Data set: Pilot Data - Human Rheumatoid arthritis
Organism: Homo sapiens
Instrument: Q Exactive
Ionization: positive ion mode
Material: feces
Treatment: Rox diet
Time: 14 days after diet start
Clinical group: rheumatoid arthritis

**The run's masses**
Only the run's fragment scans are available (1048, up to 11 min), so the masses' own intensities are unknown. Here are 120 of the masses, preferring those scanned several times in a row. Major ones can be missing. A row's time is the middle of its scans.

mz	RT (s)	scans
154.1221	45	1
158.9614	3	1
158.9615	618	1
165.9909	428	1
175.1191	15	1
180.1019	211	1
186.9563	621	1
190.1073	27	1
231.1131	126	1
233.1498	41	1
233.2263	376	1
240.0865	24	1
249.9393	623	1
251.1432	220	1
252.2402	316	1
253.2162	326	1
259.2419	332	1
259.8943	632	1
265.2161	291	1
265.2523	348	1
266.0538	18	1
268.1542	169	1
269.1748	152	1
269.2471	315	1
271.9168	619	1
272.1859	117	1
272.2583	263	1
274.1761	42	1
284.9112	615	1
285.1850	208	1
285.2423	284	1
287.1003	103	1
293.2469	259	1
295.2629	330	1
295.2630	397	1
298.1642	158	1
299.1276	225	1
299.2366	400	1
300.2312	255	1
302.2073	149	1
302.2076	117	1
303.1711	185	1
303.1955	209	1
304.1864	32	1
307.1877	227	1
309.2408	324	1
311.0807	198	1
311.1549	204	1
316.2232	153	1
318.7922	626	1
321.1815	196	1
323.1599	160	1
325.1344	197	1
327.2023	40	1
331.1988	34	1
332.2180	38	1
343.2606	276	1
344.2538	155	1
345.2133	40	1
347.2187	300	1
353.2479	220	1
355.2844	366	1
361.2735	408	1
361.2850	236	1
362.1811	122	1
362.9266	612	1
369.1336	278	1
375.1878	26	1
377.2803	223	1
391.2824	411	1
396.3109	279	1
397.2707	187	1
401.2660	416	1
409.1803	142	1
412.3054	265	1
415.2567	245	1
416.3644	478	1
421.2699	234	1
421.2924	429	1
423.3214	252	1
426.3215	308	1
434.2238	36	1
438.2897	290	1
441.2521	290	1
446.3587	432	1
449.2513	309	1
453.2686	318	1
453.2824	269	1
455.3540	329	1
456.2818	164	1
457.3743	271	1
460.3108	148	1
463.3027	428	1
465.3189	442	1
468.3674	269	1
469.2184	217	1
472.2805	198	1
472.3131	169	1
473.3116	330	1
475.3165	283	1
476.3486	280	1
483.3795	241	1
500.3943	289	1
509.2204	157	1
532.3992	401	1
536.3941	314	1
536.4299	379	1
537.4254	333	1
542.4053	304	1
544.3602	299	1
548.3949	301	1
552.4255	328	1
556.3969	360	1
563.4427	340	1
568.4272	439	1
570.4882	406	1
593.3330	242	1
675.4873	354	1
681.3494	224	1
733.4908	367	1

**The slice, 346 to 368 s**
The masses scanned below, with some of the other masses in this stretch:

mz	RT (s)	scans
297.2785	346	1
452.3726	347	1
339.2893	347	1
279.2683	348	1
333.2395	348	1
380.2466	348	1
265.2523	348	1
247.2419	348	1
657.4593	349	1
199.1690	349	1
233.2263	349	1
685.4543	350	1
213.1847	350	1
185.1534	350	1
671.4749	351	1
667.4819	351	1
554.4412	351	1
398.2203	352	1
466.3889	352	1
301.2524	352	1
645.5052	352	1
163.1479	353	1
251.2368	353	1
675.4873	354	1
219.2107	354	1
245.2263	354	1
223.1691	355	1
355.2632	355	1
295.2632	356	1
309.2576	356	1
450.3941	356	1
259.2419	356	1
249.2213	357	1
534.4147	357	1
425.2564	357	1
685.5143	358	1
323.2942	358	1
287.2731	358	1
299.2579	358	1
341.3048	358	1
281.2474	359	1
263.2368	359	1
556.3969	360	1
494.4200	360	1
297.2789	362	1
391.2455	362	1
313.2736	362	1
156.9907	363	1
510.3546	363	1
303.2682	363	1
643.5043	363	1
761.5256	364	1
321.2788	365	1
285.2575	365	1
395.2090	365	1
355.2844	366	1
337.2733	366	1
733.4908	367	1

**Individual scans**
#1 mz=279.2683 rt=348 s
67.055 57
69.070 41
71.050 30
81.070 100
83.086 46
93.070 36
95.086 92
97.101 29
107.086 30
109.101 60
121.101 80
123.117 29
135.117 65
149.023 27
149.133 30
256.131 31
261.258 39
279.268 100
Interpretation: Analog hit: FA 18:1 | [M+H-H2O]+ | delta +14.0157 | +CH2. Ion formula C19H35O+. Probably one more CH2 (methylated form or homolog); the site is not known. The formula is firmer than the structure.
Annotated peaks:
  279.268 = C19H35O+ (precursor)
  261.258 = C19H33+
  149.133 = C11H17+
  135.117 = C10H15+
  123.117 = C9H15+
  121.101 = C9H13+
  109.101 = C8H13+
  107.086 = C8H11+
  97.101 = C7H13+
  95.086 = C7H11+
  93.070 = C7H9+
  83.086 = C6H11+
  81.070 = C6H9+
  71.050 = C4H7O+
  69.070 = C5H9+
  67.055 = C5H7+

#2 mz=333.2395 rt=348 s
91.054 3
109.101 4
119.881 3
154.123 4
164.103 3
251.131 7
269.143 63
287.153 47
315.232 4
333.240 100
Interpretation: Best ion formula, uncertain: C19H34NaO3+. Another ion of the same compound would help confirm this. Much of the strong signal is not assigned to this ion.

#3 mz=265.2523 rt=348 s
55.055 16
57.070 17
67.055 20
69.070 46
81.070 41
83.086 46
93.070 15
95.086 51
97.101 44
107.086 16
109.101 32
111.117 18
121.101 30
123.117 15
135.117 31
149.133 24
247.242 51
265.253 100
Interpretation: Ion formula C18H33O+; adduct and structure open. Class: Fatty Acyls.
Annotated peaks:
  265.253 = C18H33O+ (precursor)
  247.242 = C18H31+
  149.133 = C11H17+
  135.117 = C10H15+
  123.117 = C9H15+
  121.101 = C9H13+
  111.117 = C8H15+
  109.101 = C8H13+
  107.086 = C8H11+
  97.101 = C7H13+
  95.086 = C7H11+
  93.070 = C7H9+
  83.086 = C6H11+
  81.070 = C6H9+
  69.070 = C5H9+
  67.055 = C5H7+
  57.070 = C4H9+
  55.055 = C4H7+

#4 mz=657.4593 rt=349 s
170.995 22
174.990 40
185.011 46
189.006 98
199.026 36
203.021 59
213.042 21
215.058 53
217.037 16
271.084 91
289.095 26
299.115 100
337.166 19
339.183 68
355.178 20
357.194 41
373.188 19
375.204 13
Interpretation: Formula candidates: C35H66N2O7P+ 0.63. If right, neutral C35H65N2O7P, [M+H]+. Assuming C35H66N2O7P+: fragment formulas: 375.204 C17H32N2O5P+, 373.188 C17H30N2O5P+, 357.194 C17H30N2O4P+, 355.178 C17H28N2O4P+, 339.183 C17H28N2O3P+, 337.166 C17H26N2O3P+, 299.115 C13H20N2O4P+, 289.095 C11H18N2O5P+, 271.084 C11H16N2O4P+, 217.037 C7H10N2O4P+, 215.058 C8H12N2O3P+, 213.042 C8H10N2O3P+, 203.021 C6H8N2O4P+, 199.026 C7H8N2O3P+, 189.006 C5H6N2O4P+, 185.011 C6H6N2O3P+, 174.990 C4H4N2O4P+, 170.995 C5H4N2O3P+.

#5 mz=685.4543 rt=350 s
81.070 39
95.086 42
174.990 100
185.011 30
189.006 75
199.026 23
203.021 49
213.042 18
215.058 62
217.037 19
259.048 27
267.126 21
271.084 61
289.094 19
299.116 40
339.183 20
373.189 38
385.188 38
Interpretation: Small ions: 95.086 C7H11+, 81.070 C6H9+. Formula candidates: C36H66N2O8P+ 0.17.

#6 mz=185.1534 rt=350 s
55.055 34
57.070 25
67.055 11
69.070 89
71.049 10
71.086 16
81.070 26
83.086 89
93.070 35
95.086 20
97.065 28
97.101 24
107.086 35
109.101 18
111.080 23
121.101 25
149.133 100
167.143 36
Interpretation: Likely delta-Undecalactone, CCCCCCC1CCCC(=O)O1 or a close isomer (C11H20O2, [M+H]+).
Possible structures (probability):
  delta-Undecalactone, CCCCCCC1CCCC(=O)O1 as [M+H]+: 0.24
  11-hydroxyundecanoic acid, O=C(O)CCCCCCCCCCO as [M+H-H2O]+: 0.06
  CCCCCCC1(C)CCC(=O)O1 as [M+H]+: 0.04
  not listed: 0.66
Annotated peaks:
  167.143 = C11H19O+
  149.133 = C11H17+
  121.101 = C9H13+
  111.080 = C7H11O+
  109.101 = C8H13+
  107.086 = C8H11+
  97.101 = C7H13+
  97.065 = C6H9O+
  95.086 = C7H11+
  93.070 = C7H9+
  83.086 = C6H11+
  81.070 = C6H9+
  71.086 = C5H11+
  71.049 = C4H7O+
  69.070 = C5H9+
  67.055 = C5H7+
  57.070 = C4H9+
  55.055 = C4H7+

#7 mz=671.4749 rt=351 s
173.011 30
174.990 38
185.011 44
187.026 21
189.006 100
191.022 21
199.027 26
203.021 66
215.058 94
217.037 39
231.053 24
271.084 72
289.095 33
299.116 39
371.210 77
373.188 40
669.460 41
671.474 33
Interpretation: Formula candidates: C36H68N2O7P+ 0.18.

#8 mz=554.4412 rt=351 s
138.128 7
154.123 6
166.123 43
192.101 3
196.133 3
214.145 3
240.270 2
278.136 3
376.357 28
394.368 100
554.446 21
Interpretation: Formula candidates: C32H60NO6+ 0.85. Assuming C32H60NO6+: peaks explained: 394.368 C25H48NO2+, 376.357 C25H46NO+, 166.123 C10H16NO+, 154.123 C9H16NO+.

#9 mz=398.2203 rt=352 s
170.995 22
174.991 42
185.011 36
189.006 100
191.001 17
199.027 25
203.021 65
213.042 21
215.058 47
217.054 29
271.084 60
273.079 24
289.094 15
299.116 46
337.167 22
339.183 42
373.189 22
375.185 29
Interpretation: Formula candidates: C17H36NO7S+ 0.10.

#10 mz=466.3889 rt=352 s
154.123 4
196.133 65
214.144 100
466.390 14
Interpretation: Best ion formula, uncertain: C28H52NO4+.
Annotated peaks:
  466.390 = C28H52NO4+ (precursor)
  214.144 = C11H20NO3+
  196.133 = C11H18NO2+
  154.123 = C9H16NO+

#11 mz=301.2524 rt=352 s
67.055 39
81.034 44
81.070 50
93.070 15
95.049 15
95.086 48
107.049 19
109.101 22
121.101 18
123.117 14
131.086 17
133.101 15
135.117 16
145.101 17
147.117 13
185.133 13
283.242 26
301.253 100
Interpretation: Ion formula C21H33O+; adduct and structure open.
Possible structures (probability):
  2-[(1E,8Z,11Z)-heptadeca-1,8,11-trienyl]furan, CCCCCC=CCC=CCCCCCC=Cc1ccco1 as [M+H]+: 0.26
  1,4-Epoxy-16-hydroxyheneicos-1,3,12,14-tetraene, CCCCCC(O)C=CC=CCCCCCCCc1ccco1 as [M+H-H2O]+: 0.09
  not listed: 0.65
Annotated peaks:
  301.253 = C21H33O+ (precursor)
  283.242 = C21H31+
  185.133 = C14H17+
  147.117 = C11H15+
  145.101 = C11H13+
  135.117 = C10H15+
  133.101 = C10H13+
  131.086 = C10H11+
  123.117 = C9H15+
  121.101 = C9H13+
  109.101 = C8H13+
  107.049 = C7H7O+
  95.086 = C7H11+
  95.049 = C6H7O+
  93.070 = C7H9+
  81.070 = C6H9+
  81.034 = C5H5O+
  67.055 = C5H7+

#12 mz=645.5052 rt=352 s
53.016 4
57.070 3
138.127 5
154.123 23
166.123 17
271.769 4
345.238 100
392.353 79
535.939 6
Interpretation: Small ions: 166.123 C10H16NO+, 154.123 C9H16NO+, 138.127 C9H16N+. Formula candidates: C35H69N2O8+ 0.42.

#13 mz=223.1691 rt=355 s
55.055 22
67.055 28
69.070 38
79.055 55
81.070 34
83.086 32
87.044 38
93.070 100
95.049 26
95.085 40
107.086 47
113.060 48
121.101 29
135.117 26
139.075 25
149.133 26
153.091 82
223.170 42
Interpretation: A weak lead: FA 14:3, C14H22O2, [M+H]+.
Annotated peaks:
  223.170 = C14H23O2+ (precursor)
  153.091 = C9H13O2+
  149.133 = C11H17+
  139.075 = C8H11O2+
  135.117 = C10H15+
  121.101 = C9H13+
  113.060 = C6H9O2+
  107.086 = C8H11+
  95.085 = C7H11+
  95.049 = C6H7O+
  93.070 = C7H9+
  87.044 = C4H7O2+
  83.086 = C6H11+
  81.070 = C6H9+
  79.055 = C6H7+
  69.070 = C5H9+
  67.055 = C5H7+
  55.055 = C4H7+

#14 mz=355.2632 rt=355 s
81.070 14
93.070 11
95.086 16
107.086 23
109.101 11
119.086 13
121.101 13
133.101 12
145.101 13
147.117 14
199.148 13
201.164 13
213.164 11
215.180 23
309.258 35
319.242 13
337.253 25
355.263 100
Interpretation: Ion formula C24H35O2+; adduct and structure open. Class: Steroids and steroid derivatives.
Annotated peaks:
  355.263 = C24H35O2+ (precursor)
  337.253 = C24H33O+
  319.242 = C24H31+
  309.258 = C23H33+
  215.180 = C16H23+
  213.164 = C16H21+
  201.164 = C15H21+
  199.148 = C15H19+
  147.117 = C11H15+
  145.101 = C11H13+
  133.101 = C10H13+
  121.101 = C9H13+
  119.086 = C9H11+
  109.101 = C8H13+
  107.086 = C8H11+
  95.086 = C7H11+
  93.070 = C7H9+
  81.070 = C6H9+

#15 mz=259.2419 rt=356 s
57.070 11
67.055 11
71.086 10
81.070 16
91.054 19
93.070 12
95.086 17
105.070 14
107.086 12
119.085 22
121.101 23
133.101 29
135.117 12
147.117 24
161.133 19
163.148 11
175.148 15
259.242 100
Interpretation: Ion formula C19H31+; adduct and structure open.
Annotated peaks:
  259.242 = C19H31+ (precursor)
  175.148 = C13H19+
  163.148 = C12H19+
  161.133 = C12H17+
  147.117 = C11H15+
  135.117 = C10H15+
  133.101 = C10H13+
  121.101 = C9H13+
  119.085 = C9H11+
  107.086 = C8H11+
  105.070 = C8H9+
  95.086 = C7H11+
  93.070 = C7H9+
  91.054 = C7H7+
  81.070 = C6H9+
  71.086 = C5H11+
  67.055 = C5H7+
  57.070 = C4H9+

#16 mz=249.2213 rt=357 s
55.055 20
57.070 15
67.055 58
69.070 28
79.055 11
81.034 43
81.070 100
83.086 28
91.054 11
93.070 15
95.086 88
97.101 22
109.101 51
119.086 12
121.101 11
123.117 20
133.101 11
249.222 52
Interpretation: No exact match. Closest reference: FA 18:2 ([M+H-H2O]+ 263.2369), shifted by -14.0157 (-CH2). Ion formula C17H29O+.
Annotated peaks:
  249.222 = C17H29O+ (precursor)
  133.101 = C10H13+
  123.117 = C9H15+
  121.101 = C9H13+
  119.086 = C9H11+
  109.101 = C8H13+
  97.101 = C7H13+
  95.086 = C7H11+
  93.070 = C7H9+
  91.054 = C7H7+
  83.086 = C6H11+
  81.070 = C6H9+
  81.034 = C5H5O+
  79.055 = C6H7+
  69.070 = C5H9+
  67.055 = C5H7+
  57.070 = C4H9+
  55.055 = C4H7+

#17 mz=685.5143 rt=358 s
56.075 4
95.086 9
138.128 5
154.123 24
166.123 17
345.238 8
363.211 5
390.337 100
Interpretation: Formula candidates: C41H69N2O6+ 0.62. Assuming C41H69N2O6+: fragments: 390.337 C25H44NO2+, 363.211 C28H27+, 345.238 C17H33N2O5+, 166.123 C10H16NO+, 154.123 C9H16NO+, 138.128 C9H16N+, 95.086 C7H11+.

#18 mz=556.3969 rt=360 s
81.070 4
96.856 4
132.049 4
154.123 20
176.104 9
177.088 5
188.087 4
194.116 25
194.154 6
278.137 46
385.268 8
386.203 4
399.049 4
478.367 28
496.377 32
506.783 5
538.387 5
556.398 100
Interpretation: Ion C32H55NNaO5+, likely [M+Na]+ of C32H55NO5; structure open.
Annotated peaks:
  556.398 = C32H55NNaO5+ (precursor)
  538.387 = C32H53NNaO4+
  496.377 = C30H51NNaO3+
  278.137 = C13H21NNaO4+
  194.154 = C12H20NO+
  194.116 = C9H17NNaO2+
  177.088 = C9H14NaO2+
  176.104 = C9H15NNaO+
  154.123 = C9H16NO+
  81.070 = C6H9+

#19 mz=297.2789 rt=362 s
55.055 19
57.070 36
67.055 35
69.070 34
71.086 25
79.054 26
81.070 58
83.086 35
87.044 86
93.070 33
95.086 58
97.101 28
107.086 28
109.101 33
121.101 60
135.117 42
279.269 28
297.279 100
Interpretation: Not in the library, but it fragments like FA 16:1 offset by +42.0470 = +C3H6. Formula C19H36O2, [M+H]+. Most simply C3H6 more (longer chain), position undetermined. The scaffold is a hypothesis.
Annotated peaks:
  297.279 = C19H37O2+ (precursor)
  279.269 = C19H35O+
  135.117 = C10H15+
  121.101 = C9H13+
  109.101 = C8H13+
  107.086 = C8H11+
  97.101 = C7H13+
  95.086 = C7H11+
  93.070 = C7H9+
  83.086 = C6H11+
  81.070 = C6H9+
  79.054 = C6H7+
  71.086 = C5H11+
  69.070 = C5H9+
  67.055 = C5H7+
  57.070 = C4H9+
  55.055 = C4H7+

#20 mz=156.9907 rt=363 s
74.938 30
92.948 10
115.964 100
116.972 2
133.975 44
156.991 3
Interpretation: Likely inorganic or metal-containing ion.

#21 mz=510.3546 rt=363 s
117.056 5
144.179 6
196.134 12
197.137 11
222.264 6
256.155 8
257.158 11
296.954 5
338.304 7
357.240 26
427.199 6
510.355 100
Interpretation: Best ion formula, uncertain: C25H53NO7P+.

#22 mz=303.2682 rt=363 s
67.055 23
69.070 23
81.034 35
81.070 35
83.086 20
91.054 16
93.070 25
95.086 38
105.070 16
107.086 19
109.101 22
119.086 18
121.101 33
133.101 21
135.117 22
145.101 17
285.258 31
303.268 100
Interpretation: Ion formula C21H35O+; adduct and structure open.
Possible structures for C21H34O [M+H]+ (probability):
  2-[(8Z,11Z)-heptadeca-8,11-dienyl]furan, CCCCCC=CCC=CCCCCCCCc1ccco1: 0.11
  not listed: 0.89
Annotated peaks:
  303.268 = C21H35O+ (precursor)
  285.258 = C21H33+
  145.101 = C11H13+
  135.117 = C10H15+
  133.101 = C10H13+
  121.101 = C9H13+
  119.086 = C9H11+
  109.101 = C8H13+
  107.086 = C8H11+
  105.070 = C8H9+
  95.086 = C7H11+
  93.070 = C7H9+
  91.054 = C7H7+
  83.086 = C6H11+
  81.070 = C6H9+
  81.034 = C5H5O+
  69.070 = C5H9+
  67.055 = C5H7+

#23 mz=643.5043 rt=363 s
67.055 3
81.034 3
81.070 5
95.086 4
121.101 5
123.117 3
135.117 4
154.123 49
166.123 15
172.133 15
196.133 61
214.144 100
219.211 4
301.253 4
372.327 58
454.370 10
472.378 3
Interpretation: Formula candidates: C39H67N2O5+ 0.75. Assuming C39H67N2O5+: assigned ions: 372.327 C25H42NO+, 219.211 C16H27+, 214.144 C11H20NO3+, 196.133 C11H18NO2+, 172.133 C9H18NO2+, 166.123 C10H16NO+, 154.123 C9H16NO+, 121.101 C9H13+, 81.070 C6H9+.

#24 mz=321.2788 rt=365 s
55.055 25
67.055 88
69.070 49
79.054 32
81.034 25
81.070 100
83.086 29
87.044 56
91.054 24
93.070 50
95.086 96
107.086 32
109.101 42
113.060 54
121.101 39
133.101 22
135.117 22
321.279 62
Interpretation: Ion formula C21H37O2+; adduct and structure open.
Annotated peaks:
  321.279 = C21H37O2+ (precursor)
  135.117 = C10H15+
  133.101 = C10H13+
  121.101 = C9H13+
  113.060 = C6H9O2+
  109.101 = C8H13+
  107.086 = C8H11+
  95.086 = C7H11+
  93.070 = C7H9+
  91.054 = C7H7+
  87.044 = C4H7O2+
  83.086 = C6H11+
  81.070 = C6H9+
  81.034 = C5H5O+
  79.054 = C6H7+
  69.070 = C5H9+
  67.055 = C5H7+
  55.055 = C4H7+

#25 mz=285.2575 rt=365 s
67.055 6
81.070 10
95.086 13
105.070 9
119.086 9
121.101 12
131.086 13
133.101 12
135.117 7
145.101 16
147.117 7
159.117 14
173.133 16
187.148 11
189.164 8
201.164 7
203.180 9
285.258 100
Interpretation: Ion formula C21H33+; adduct and structure open.
Annotated peaks:
  285.258 = C21H33+ (precursor)
  203.180 = C15H23+
  201.164 = C15H21+
  189.164 = C14H21+
  187.148 = C14H19+
  173.133 = C13H17+
  159.117 = C12H15+
  147.117 = C11H15+
  145.101 = C11H13+
  135.117 = C10H15+
  133.101 = C10H13+
  131.086 = C10H11+
  121.101 = C9H13+
  119.086 = C9H11+
  105.070 = C8H9+
  95.086 = C7H11+
  81.070 = C6H9+
  67.055 = C5H7+

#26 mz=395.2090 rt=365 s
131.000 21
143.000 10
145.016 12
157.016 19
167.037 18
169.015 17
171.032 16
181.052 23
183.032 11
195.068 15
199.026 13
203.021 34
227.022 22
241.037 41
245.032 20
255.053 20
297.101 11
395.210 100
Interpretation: Likely metal adduct ion.

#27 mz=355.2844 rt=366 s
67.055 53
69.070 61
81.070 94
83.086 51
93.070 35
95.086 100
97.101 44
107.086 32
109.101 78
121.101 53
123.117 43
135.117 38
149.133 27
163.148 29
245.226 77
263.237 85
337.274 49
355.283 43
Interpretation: Ion C21H39O4+, likely [M+H]+ of C21H38O4; structure open.
Annotated peaks:
  355.283 = C21H39O4+ (precursor)
  337.274 = C21H37O3+
  263.237 = C18H31O+
  245.226 = C18H29+
  163.148 = C12H19+
  149.133 = C11H17+
  135.117 = C10H15+
  123.117 = C9H15+
  121.101 = C9H13+
  109.101 = C8H13+
  107.086 = C8H11+
  97.101 = C7H13+
  95.086 = C7H11+
  93.070 = C7H9+
  83.086 = C6H11+
  81.070 = C6H9+
  69.070 = C5H9+
  67.055 = C5H7+

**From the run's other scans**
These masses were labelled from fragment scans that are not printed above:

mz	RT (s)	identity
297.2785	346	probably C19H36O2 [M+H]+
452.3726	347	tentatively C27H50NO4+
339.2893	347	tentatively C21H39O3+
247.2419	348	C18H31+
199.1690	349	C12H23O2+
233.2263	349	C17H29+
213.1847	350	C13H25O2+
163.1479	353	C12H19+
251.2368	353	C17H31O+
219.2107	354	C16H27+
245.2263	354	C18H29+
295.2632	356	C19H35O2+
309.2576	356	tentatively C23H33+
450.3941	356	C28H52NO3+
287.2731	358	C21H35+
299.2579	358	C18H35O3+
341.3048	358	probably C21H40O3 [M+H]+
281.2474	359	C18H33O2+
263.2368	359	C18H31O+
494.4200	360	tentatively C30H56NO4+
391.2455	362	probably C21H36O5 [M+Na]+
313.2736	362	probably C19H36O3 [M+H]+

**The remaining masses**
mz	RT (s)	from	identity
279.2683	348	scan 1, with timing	probably [M+H-H2O]+ of the molecule that gives 297.2785 (C19H36O2)
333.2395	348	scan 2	tentatively C19H34NaO3+ (the spectrum may be mixed)
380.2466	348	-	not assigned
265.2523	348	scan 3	C18H33O+
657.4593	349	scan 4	not assigned
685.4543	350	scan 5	not assigned
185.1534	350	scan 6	likely delta-Undecalactone or an isomer, C11H20O2 [M+H]+
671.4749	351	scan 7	not assigned
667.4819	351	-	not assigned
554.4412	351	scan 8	not assigned
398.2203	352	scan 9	not assigned
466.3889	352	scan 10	tentatively C28H52NO4+
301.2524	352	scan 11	C21H33O+
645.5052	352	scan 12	not assigned
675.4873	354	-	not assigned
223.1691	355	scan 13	tentatively FA 14:3, C14H22O2 [M+H]+
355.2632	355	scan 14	C24H35O2+
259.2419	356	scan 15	C19H31+
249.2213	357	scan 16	C17H29O+
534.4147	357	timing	probably [M+H]+ of the molecule that gives 556.3969 (C32H55NO5)
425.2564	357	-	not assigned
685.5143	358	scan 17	not assigned
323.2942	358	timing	probably [M+H-H2O]+ of the molecule that gives 341.3048 (C21H40O3)
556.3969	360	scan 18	probably C32H55NO5 [M+Na]+
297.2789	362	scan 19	probably C19H36O2 [M+H]+
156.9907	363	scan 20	probably an inorganic or metal-containing ion
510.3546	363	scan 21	tentatively C25H53NO7P+
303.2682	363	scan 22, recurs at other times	C21H35O+ (perhaps background, or a peak's tail)
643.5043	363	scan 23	not assigned
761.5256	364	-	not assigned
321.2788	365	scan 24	C21H37O2+
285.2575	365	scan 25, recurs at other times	C21H33+ (perhaps background, or a peak's tail)
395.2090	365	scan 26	probably a metal adduct ion
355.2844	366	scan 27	probably C21H38O4 [M+H]+
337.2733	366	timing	probably [M+H-H2O]+ of the molecule that gives 355.2844 (C21H38O4)
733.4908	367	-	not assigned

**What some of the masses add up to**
- At 346 s, 2 masses probably come from one molecule, C19H36O2: 297.2785 [M+H]+ and 279.2683 [M+H-H2O]+.
- At 358 s, 2 masses probably come from one molecule, C21H40O3: 341.3048 [M+H]+ and 323.2942 [M+H-H2O]+.
- At 360 s, 2 masses probably come from one molecule, C32H55NO5: 556.3969 [M+Na]+ and 534.4147 [M+H]+.
- At 366 s, 2 masses probably come from one molecule, C21H38O4: 355.2844 [M+H]+ and 337.2733 [M+H-H2O]+.